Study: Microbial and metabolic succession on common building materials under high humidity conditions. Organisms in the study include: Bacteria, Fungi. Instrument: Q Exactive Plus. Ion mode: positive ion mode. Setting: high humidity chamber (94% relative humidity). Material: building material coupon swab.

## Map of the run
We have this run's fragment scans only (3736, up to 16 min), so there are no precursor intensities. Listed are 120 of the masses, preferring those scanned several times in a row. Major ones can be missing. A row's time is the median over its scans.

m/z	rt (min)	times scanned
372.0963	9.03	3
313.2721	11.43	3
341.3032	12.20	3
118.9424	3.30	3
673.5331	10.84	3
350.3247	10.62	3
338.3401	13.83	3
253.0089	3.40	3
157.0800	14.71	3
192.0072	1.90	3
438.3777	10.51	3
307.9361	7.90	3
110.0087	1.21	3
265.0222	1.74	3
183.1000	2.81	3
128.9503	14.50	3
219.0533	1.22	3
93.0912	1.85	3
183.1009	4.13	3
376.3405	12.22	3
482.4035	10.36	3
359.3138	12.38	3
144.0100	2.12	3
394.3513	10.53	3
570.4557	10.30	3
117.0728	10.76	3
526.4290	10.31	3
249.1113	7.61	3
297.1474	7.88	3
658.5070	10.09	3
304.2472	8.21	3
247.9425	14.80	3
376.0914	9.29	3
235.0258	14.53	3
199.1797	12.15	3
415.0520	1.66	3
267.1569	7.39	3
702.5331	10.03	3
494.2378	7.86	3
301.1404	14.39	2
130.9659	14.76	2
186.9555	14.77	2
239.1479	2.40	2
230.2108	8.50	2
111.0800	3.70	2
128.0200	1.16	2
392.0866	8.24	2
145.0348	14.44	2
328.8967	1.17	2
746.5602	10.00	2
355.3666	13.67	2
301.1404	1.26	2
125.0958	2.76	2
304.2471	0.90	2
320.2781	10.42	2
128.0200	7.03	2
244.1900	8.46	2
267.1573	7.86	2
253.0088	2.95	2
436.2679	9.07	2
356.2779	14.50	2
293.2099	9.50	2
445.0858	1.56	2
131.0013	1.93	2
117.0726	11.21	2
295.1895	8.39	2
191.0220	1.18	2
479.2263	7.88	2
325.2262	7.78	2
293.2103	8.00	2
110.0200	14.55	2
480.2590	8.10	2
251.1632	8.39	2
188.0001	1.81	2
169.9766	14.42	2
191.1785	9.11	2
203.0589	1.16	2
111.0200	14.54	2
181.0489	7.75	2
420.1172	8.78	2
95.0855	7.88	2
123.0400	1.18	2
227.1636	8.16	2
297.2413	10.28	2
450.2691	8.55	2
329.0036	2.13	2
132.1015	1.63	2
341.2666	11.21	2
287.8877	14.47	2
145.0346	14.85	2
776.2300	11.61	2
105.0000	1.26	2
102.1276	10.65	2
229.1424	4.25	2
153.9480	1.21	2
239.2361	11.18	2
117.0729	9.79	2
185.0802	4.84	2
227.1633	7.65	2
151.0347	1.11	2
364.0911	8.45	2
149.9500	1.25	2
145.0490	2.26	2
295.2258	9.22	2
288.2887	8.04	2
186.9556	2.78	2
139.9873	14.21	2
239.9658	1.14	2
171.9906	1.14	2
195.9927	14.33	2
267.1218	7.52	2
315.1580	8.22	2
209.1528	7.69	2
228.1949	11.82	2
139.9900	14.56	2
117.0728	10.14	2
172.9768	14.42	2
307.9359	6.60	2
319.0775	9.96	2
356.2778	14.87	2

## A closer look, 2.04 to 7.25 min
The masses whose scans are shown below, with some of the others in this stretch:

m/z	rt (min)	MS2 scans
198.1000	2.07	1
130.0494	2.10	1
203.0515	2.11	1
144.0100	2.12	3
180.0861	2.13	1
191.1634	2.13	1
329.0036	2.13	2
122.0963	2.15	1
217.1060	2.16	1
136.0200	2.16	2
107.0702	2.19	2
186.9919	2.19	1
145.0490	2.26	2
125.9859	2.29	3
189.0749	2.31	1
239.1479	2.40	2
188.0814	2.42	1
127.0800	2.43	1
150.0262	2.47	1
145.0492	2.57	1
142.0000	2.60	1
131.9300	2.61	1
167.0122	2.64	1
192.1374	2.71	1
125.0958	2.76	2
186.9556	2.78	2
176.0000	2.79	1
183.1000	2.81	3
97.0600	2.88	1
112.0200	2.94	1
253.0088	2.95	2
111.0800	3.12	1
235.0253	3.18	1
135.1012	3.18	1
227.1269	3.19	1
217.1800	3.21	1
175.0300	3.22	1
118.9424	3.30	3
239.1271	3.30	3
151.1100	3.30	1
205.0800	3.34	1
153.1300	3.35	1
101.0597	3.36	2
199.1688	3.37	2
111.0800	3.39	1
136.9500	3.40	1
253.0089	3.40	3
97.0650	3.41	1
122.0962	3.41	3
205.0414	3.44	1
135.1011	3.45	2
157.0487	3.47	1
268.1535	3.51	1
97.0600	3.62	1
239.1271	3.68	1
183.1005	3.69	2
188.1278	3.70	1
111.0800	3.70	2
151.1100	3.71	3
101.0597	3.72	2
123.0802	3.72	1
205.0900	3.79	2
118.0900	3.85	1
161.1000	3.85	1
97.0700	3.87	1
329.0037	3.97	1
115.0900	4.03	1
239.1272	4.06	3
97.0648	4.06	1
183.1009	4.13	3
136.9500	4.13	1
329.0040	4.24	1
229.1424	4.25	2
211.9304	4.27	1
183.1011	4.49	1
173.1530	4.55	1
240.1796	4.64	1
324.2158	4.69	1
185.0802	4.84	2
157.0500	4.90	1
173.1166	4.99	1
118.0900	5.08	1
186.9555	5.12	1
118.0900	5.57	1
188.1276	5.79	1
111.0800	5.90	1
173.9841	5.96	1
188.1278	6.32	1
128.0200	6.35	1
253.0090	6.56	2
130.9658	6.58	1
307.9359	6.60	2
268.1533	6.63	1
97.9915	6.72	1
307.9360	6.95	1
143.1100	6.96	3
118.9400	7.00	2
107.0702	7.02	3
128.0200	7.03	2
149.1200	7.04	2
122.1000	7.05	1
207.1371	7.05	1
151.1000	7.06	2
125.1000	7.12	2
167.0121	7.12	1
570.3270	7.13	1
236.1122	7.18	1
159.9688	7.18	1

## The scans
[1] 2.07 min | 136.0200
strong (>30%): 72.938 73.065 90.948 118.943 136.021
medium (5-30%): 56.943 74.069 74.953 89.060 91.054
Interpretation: Unassigned.

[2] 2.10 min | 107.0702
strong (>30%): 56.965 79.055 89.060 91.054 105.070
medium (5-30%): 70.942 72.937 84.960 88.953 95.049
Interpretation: C4H11O3+; most likely C4H10O3 as [M+H]+. No structure assigned. Much of the strong signal is not assigned to this ion.

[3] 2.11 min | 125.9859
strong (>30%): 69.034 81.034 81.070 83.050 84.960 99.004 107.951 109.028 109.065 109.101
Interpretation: Unknown.

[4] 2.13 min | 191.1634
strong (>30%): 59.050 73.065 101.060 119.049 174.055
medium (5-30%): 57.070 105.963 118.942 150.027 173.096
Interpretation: Ion formula probably C10H23O3+.
Fragment ions: 57.070: C4H9+ | 59.050: C3H7O+ | 73.065: C4H9O+ | 101.060: C5H9O2+

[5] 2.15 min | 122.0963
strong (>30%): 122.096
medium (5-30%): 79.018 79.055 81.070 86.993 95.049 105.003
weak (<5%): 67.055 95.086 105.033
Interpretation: Composition C8H12N+; not identified further.

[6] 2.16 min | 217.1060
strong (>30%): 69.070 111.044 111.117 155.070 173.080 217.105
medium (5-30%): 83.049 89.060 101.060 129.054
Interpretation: Candidate ion formulas, none certain: C10H17O5+ 0.80; C9H14N4NaO+ 0.20. Top candidate: [M+H]+ of C10H16O5. Assuming C10H17O5+: assigned product ions: 173.080 C8H13O4+, 155.070 C8H11O3+, 129.054 C6H9O3+, 111.117 C8H15+, 111.044 C6H7O2+, 101.060 C5H9O2+, 89.060 C4H9O2+, 83.049 C5H7O+, 69.070 C5H9+.

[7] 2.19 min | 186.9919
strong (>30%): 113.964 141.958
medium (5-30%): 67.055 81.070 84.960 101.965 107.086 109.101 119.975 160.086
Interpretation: Likely inorganic or metal-containing ion.

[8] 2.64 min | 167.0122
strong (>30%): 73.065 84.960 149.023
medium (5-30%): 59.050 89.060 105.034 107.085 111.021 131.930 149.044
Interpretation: By mass alone: 59.050 C3H7O+.

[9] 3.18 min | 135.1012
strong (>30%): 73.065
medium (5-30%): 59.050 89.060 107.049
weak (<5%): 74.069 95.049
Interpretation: Composition C6H15O3+; not identified further.
Fragment ions: 59.050: C3H7O+ (C3H8O2 lost) | 73.065: C4H9O+ (C2H6O2 lost) | 89.060: C4H9O2+ (C2H6O lost)

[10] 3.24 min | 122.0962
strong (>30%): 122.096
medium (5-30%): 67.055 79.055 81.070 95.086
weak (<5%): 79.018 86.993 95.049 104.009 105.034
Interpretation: Composition C8H12N+; not identified further.
Fragment ions: 67.055: C5H7+ (C3H5N lost) | 79.055: C6H7+ (C2H5N lost) | 81.070: C6H9+ (C2H3N lost) | 95.086: C7H11+ (HCN lost) | 122.096: C8H12N+ precursor

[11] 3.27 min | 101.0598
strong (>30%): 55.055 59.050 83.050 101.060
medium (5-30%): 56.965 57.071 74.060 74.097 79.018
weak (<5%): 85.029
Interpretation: C5H9O2+; most likely C5H8O2 as [M+H]+. No structure assigned.
Fragment ions: 55.055: C4H7+ (CH2O2 lost) | 57.071: C4H9+ (CO2 lost) | 59.050: C3H7O+ (C2H2O lost) | 83.050: C5H7O+ (H2O lost) | 85.029: C4H5O2+ (CH4 lost) | 101.060: C5H9O2+ precursor
Ranked candidates for C5H8O2 [M+H]+: Acetylacetone, CC(=O)CC(C)=O: 19% | 4-Oxopentanal, CC(=O)CCC=O: 10% | Glutaraldehyde, O=CCCCC=O: 9% | none of these: 62%

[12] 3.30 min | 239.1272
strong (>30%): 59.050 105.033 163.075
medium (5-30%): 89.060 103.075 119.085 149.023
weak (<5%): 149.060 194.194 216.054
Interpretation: C13H19O4+; most likely C13H18O4 as [M+H]+. No structure assigned.
Fragment ions: 59.050: C3H7O+ | 89.060: C4H9O2+ | 103.075: C5H11O2+ | 105.033: C7H5O+ | 119.085: C9H11+ | 163.075: C10H11O2+ (C3H8O2 lost)
Ranked candidates for C13H18O4 [M+H]+: 2-[2-(2-methoxyethoxy)ethoxy]-1-phenylethanone, COCCOCCOCC(=O)c1ccccc1: 14% | 1-(2-hydroxypropoxy)propan-2-yl benzoate, CC(O)COCC(C)OC(=O)c1ccccc1: 9% | none of these: 77%

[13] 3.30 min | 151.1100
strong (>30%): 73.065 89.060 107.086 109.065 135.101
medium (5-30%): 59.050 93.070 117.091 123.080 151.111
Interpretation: Composition C10H15O+; not identified further.
Fragment ions: 59.050: C3H7O+ (C7H8 lost) | 73.065: C4H9O+ (C6H6 lost) | 93.070: C7H9+ (C3H6O lost) | 107.086: C8H11+ (C2H4O lost) | 109.065: C7H9O+ (C3H6 lost) | 123.080: C8H11O+ (C2H4 lost) | 151.111: C10H15O+ precursor

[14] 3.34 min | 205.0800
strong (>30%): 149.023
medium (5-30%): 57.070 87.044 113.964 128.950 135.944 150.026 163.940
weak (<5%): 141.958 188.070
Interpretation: Unknown.

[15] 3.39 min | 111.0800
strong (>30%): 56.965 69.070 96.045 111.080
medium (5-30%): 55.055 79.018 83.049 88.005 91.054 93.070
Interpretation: Composition C7H11O+; not identified further.
Fragment ions: 55.055: C4H7+ (C3H4O lost) | 69.070: C5H9+ (C2H2O lost) | 83.049: C5H7O+ (C2H4 lost) | 93.070: C7H9+ (H2O lost) | 111.080: C7H11O+ precursor

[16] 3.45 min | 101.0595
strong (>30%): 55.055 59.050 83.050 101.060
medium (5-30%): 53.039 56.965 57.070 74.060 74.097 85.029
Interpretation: Composition C5H9O2+; not identified further. Possibly formed in the source.
Fragment ions: 53.039: C4H5+ (CH4O2 lost) | 55.055: C4H7+ (CH2O2 lost) | 57.070: C4H9+ (CO2 lost) | 59.050: C3H7O+ (C2H2O lost) | 83.050: C5H7O+ (H2O lost) | 85.029: C4H5O2+ (CH4 lost) | 101.060: C5H9O2+ precursor

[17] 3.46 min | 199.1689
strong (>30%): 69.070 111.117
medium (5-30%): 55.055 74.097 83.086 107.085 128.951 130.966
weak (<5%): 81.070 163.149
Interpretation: Composition C12H23O2+; not identified further.
Fragment ions: 55.055: C4H7+ | 69.070: C5H9+ | 81.070: C6H9+ | 83.086: C6H11+ | 107.085: C8H11+ | 111.117: C8H15+ (C4H8O2 lost)

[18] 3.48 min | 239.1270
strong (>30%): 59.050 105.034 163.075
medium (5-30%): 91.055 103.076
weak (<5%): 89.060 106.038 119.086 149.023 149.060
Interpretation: C13H19O4+; most likely C13H18O4 as [M+H]+. No structure assigned.
Fragment ions: 59.050: C3H7O+ | 91.055: C7H7+ | 103.076: C5H11O2+ | 105.034: C7H5O+ | 119.086: C9H11+ | 149.060: C9H9O2+ (C4H10O2 lost) | 163.075: C10H11O2+ (C3H8O2 lost)
Ranked candidates for C13H18O4 [M+H]+: 2-[2-(2-methoxyethoxy)ethoxy]-1-phenylethanone, COCCOCCOCC(=O)c1ccccc1: 14% | 1-(2-hydroxypropoxy)propan-2-yl benzoate, CC(O)COCC(C)OC(=O)c1ccccc1: 9% | none of these: 77%

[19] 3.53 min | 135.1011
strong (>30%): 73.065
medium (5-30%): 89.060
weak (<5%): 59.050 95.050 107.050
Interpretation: Composition C6H15O3+; not identified further. Likely class: Organooxygen compounds.
Fragment ions: 73.065: C4H9O+ (C2H6O2 lost) | 89.060: C4H9O2+ (C2H6O lost)

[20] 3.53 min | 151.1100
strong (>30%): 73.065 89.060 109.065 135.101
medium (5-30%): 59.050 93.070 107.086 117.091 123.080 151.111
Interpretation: Composition C10H15O+; not identified further.
Fragment ions: 59.050: C3H7O+ (C7H8 lost) | 73.065: C4H9O+ (C6H6 lost) | 93.070: C7H9+ (C3H6O lost) | 107.086: C8H11+ (C2H4O lost) | 109.065: C7H9O+ (C3H6 lost) | 123.080: C8H11O+ (C2H4 lost) | 151.111: C10H15O+ precursor

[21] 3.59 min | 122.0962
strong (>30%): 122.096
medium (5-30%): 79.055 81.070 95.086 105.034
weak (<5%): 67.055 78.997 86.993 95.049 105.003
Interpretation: Composition C8H12N+; not identified further.
Fragment ions: 67.055: C5H7+ (C3H5N lost) | 79.055: C6H7+ (C2H5N lost) | 81.070: C6H9+ (C2H3N lost) | 95.086: C7H11+ (HCN lost) | 122.096: C8H12N+ precursor

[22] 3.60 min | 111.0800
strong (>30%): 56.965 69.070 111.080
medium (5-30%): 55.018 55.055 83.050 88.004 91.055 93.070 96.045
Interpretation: Composition C7H11O+; not identified further.
Fragment ions: 55.018: C3H3O+ (C4H8 lost) | 55.055: C4H7+ (C3H4O lost) | 69.070: C5H9+ (C2H2O lost) | 83.050: C5H7O+ (C2H4 lost) | 93.070: C7H9+ (H2O lost) | 111.080: C7H11O+ precursor

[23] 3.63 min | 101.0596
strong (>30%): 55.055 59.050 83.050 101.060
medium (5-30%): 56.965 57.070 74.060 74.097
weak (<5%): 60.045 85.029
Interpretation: C5H9O2+; most likely C5H8O2 as [M+H]+. No structure assigned.
Fragment ions: 55.055: C4H7+ (CH2O2 lost) | 57.070: C4H9+ (CO2 lost) | 59.050: C3H7O+ (C2H2O lost) | 83.050: C5H7O+ (H2O lost) | 85.029: C4H5O2+ (CH4 lost) | 101.060: C5H9O2+ precursor
Ranked candidates for C5H8O2 [M+H]+: Acetylacetone, CC(=O)CC(C)=O: 35% | 4-Oxopentanal, CC(=O)CCC=O: 10% | Glutaraldehyde, O=CCCCC=O: 9% | none of these: 46%

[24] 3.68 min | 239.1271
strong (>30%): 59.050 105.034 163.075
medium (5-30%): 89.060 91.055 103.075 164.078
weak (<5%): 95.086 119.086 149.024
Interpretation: C13H19O4+; most likely C13H18O4 as [M+H]+. No structure assigned.
Fragment ions: 59.050: C3H7O+ | 89.060: C4H9O2+ | 91.055: C7H7+ | 103.075: C5H11O2+ | 105.034: C7H5O+ | 163.075: C10H11O2+ (C3H8O2 lost)
Ranked candidates for C13H18O4 [M+H]+: 2-[2-(2-methoxyethoxy)ethoxy]-1-phenylethanone, COCCOCCOCC(=O)c1ccccc1: 14% | 1-(2-hydroxypropoxy)propan-2-yl benzoate, CC(O)COCC(C)OC(=O)c1ccccc1: 9% | none of these: 77%

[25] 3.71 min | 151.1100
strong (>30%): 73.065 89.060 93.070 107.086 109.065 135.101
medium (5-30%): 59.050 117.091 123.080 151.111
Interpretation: Composition C10H15O+; not identified further.
Fragment ions: 59.050: C3H7O+ (C7H8 lost) | 73.065: C4H9O+ (C6H6 lost) | 93.070: C7H9+ (C3H6O lost) | 107.086: C8H11+ (C2H4O lost) | 109.065: C7H9O+ (C3H6 lost) | 123.080: C8H11O+ (C2H4 lost) | 151.111: C10H15O+ precursor

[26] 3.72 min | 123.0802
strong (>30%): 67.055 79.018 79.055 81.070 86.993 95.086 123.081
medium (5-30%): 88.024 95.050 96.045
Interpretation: C8H11O+; most likely C8H10O as [M+H]+. No structure assigned.
Fragment ions: 67.055: C5H7+ (C3H4O lost) | 79.018: C5H3O+ (C3H8 lost) | 79.055: C6H7+ (C2H4O lost) | 81.070: C6H9+ (C2H2O lost) | 95.050: C6H7O+ (C2H4 lost) | 95.086: C7H11+ (CO lost) | 123.081: C8H11O+ precursor

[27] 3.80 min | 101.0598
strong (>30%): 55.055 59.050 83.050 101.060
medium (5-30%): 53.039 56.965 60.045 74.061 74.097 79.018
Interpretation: Composition C5H9O2+; not identified further.
Fragment ions: 53.039: C4H5+ (CH4O2 lost) | 55.055: C4H7+ (CH2O2 lost) | 59.050: C3H7O+ (C2H2O lost) | 83.050: C5H7O+ (H2O lost) | 101.060: C5H9O2+ precursor

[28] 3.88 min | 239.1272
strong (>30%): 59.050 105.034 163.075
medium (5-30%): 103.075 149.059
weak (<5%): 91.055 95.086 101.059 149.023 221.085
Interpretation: C13H19O4+; most likely C13H18O4 as [M+H]+. No structure assigned.
Fragment ions: 59.050: C3H7O+ | 91.055: C7H7+ | 95.086: C7H11+ | 101.059: C5H9O2+ | 103.075: C5H11O2+ | 105.034: C7H5O+ | 149.059: C9H9O2+ (C4H10O2 lost) | 163.075: C10H11O2+ (C3H8O2 lost)
Ranked candidates for C13H18O4 [M+H]+: 2-[2-(2-methoxyethoxy)ethoxy]-1-phenylethanone, COCCOCCOCC(=O)c1ccccc1: 14% | 1-(2-hydroxypropoxy)propan-2-yl benzoate, CC(O)COCC(C)OC(=O)c1ccccc1: 9% | none of these: 77%

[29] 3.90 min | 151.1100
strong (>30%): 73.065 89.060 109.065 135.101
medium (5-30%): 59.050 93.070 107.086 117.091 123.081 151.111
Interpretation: Composition C10H15O+; not identified further.
Fragment ions: 59.050: C3H7O+ (C7H8 lost) | 73.065: C4H9O+ (C6H6 lost) | 93.070: C7H9+ (C3H6O lost) | 107.086: C8H11+ (C2H4O lost) | 109.065: C7H9O+ (C3H6 lost) | 123.081: C8H11O+ (C2H4 lost) | 151.111: C10H15O+ precursor

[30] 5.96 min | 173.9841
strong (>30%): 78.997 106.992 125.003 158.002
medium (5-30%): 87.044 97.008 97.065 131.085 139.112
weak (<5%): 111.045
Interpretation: No confident match or formula.

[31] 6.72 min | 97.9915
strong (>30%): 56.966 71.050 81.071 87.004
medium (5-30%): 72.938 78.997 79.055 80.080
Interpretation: No annotation.

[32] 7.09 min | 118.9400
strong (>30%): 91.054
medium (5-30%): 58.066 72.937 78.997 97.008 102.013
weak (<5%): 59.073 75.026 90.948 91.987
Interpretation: Unassigned.

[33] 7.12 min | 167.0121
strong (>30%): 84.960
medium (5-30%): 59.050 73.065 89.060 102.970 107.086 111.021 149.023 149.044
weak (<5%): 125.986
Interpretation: By mass alone: 59.050 C3H7O+.

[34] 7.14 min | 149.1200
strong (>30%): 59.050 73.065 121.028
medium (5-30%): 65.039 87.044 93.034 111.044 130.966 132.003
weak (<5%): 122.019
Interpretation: Unknown.

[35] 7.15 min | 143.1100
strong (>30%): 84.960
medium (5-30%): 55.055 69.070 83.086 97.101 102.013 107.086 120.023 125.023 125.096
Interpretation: No confident match or formula.

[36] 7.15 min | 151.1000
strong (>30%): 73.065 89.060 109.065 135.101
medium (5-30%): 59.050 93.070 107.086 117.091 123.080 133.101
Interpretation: By mass alone: 107.086 C8H11+, 93.070 C7H9+.

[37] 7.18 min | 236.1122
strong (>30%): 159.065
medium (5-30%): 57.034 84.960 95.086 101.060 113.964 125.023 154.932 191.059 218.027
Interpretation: [M+NH4]+ of C9H14O6; best candidate, uncertain: triacetin, CC(=O)OCC(COC(C)=O)OC(C)=O.
Fragment ions: 57.034: C3H5O+ | 95.086: C7H11+ | 101.060: C5H9O2+ | 125.023: C6H5O3+ | 159.065: C7H11O4+ (C2H7NO2 lost)
Ranked candidates for C9H14O6 [M+NH4]+: triacetin, CC(=O)OCC(COC(C)=O)OC(C)=O: 56% | 1,1-diacetyloxypropan-2-yl acetate, CC(=O)OC(C)C(OC(C)=O)OC(C)=O: 7% | none of these: 37%

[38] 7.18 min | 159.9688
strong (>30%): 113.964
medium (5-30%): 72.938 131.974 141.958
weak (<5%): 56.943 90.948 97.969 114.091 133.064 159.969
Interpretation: Likely inorganic or metal-containing ion.

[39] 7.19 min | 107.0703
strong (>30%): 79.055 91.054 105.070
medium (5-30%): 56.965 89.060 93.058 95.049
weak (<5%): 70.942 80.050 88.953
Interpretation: Composition C4H11O3+; not identified further. A better scan would help confirm this. Much of the strong signal is not assigned to this ion.

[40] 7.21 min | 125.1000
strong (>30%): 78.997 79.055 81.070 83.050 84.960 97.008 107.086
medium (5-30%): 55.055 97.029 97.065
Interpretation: Unknown.

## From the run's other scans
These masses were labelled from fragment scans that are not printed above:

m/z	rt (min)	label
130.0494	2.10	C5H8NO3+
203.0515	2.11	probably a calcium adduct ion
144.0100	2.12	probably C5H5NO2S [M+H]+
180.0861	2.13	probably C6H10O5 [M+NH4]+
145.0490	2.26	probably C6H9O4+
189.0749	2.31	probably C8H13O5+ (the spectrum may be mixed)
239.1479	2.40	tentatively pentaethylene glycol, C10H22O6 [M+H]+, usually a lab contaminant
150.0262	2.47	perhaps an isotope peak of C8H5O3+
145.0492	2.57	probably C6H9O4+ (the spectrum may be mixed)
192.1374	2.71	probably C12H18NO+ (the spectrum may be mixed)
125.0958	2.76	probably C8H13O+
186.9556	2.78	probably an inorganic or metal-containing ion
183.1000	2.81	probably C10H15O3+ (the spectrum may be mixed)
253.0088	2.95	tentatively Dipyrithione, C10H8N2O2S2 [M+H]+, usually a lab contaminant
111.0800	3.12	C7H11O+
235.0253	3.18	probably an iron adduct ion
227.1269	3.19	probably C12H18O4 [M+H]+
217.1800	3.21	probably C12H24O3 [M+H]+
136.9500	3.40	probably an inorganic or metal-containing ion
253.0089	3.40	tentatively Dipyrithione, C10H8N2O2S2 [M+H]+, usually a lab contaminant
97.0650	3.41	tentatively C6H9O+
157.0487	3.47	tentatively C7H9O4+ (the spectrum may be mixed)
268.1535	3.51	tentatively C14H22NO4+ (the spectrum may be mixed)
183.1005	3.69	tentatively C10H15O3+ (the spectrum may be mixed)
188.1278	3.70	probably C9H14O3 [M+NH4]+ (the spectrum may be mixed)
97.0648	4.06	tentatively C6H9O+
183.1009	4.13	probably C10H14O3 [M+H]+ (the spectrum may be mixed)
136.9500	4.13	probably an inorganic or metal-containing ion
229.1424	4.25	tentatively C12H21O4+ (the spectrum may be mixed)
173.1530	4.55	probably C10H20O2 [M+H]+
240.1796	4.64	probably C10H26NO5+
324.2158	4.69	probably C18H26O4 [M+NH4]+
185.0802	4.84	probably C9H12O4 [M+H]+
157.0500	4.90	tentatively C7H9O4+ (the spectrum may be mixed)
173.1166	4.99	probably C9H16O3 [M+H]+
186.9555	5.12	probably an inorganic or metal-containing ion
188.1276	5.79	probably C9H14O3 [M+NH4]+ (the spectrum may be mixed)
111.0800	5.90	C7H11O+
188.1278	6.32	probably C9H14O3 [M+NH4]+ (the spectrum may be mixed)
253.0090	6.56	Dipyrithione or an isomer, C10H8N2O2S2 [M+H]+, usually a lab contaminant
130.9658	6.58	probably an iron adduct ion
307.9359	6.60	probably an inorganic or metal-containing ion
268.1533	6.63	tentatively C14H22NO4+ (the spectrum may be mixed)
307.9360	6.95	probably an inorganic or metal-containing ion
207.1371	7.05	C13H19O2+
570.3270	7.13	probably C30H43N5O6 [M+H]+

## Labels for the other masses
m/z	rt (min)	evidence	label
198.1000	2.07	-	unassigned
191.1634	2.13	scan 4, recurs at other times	tentatively C10H23O3+ (perhaps background, or a peak's tail)
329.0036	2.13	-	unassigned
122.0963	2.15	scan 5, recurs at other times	probably C8H12N+ (perhaps background, or a peak's tail)
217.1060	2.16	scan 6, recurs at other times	unassigned (perhaps background, or a peak's tail)
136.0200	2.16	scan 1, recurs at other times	unassigned (perhaps background, or a peak's tail)
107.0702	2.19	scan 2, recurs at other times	probably C4H10O3 [M+H]+ (the spectrum may be mixed) (perhaps background, or a peak's tail)
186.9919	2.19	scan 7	probably an inorganic or metal-containing ion
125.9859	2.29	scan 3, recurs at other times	unassigned (perhaps background, or a peak's tail)
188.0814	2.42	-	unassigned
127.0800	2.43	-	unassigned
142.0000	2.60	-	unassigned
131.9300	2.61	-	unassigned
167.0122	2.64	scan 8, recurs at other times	unassigned (perhaps background, or a peak's tail)
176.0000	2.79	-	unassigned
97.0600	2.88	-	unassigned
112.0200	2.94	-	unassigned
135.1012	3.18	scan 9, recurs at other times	C6H15O3+ (perhaps background, or a peak's tail)
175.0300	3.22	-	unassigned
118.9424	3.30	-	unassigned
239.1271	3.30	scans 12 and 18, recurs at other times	probably C13H18O4 [M+H]+ (perhaps background, or a peak's tail)
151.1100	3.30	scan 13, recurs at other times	C10H15O+ (perhaps background, or a peak's tail)
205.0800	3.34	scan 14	unassigned
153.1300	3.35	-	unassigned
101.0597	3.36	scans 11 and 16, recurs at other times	probably C5H8O2 [M+H]+ (perhaps background, or a peak's tail)
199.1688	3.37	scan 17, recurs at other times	C12H23O2+ (perhaps background, or a peak's tail)
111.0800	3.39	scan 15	C7H11O+
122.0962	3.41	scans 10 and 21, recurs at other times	C8H12N+ (perhaps background, or a peak's tail)
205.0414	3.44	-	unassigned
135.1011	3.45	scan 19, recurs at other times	C6H15O3+ (perhaps background, or a peak's tail)
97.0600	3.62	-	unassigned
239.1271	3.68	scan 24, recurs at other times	probably C13H18O4 [M+H]+ (perhaps background, or a peak's tail)
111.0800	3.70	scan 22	C7H11O+
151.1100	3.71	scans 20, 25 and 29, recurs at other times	C10H15O+ (perhaps background, or a peak's tail)
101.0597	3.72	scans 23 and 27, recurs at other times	probably C5H8O2 [M+H]+ (perhaps background, or a peak's tail)
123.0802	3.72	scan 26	probably C8H10O [M+H]+
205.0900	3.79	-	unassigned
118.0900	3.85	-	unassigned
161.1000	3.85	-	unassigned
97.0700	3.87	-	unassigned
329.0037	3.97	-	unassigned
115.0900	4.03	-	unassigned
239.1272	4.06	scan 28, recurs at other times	probably C13H18O4 [M+H]+ (perhaps background, or a peak's tail)
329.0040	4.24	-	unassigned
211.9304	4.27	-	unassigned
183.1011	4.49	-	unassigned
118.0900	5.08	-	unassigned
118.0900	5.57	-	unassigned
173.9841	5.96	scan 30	unassigned
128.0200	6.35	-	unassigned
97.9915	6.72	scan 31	unassigned
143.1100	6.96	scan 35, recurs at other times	unassigned (perhaps background, or a peak's tail)
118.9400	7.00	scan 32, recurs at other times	unassigned (perhaps background, or a peak's tail)
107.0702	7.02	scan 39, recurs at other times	probably C4H11O3+ (the spectrum may be mixed) (perhaps background, or a peak's tail)
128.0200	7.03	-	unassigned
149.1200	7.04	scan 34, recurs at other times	unassigned (perhaps background, or a peak's tail)
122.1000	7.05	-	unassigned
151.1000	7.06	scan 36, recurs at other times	unassigned (perhaps background, or a peak's tail)
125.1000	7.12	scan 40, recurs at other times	unassigned (perhaps background, or a peak's tail)
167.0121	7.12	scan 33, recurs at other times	unassigned (perhaps background, or a peak's tail)
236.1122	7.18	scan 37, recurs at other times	tentatively triacetin, C9H14O6 [M+NH4]+ (perhaps background, or a peak's tail)
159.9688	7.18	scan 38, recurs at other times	probably an inorganic or metal-containing ion (perhaps background, or a peak's tail)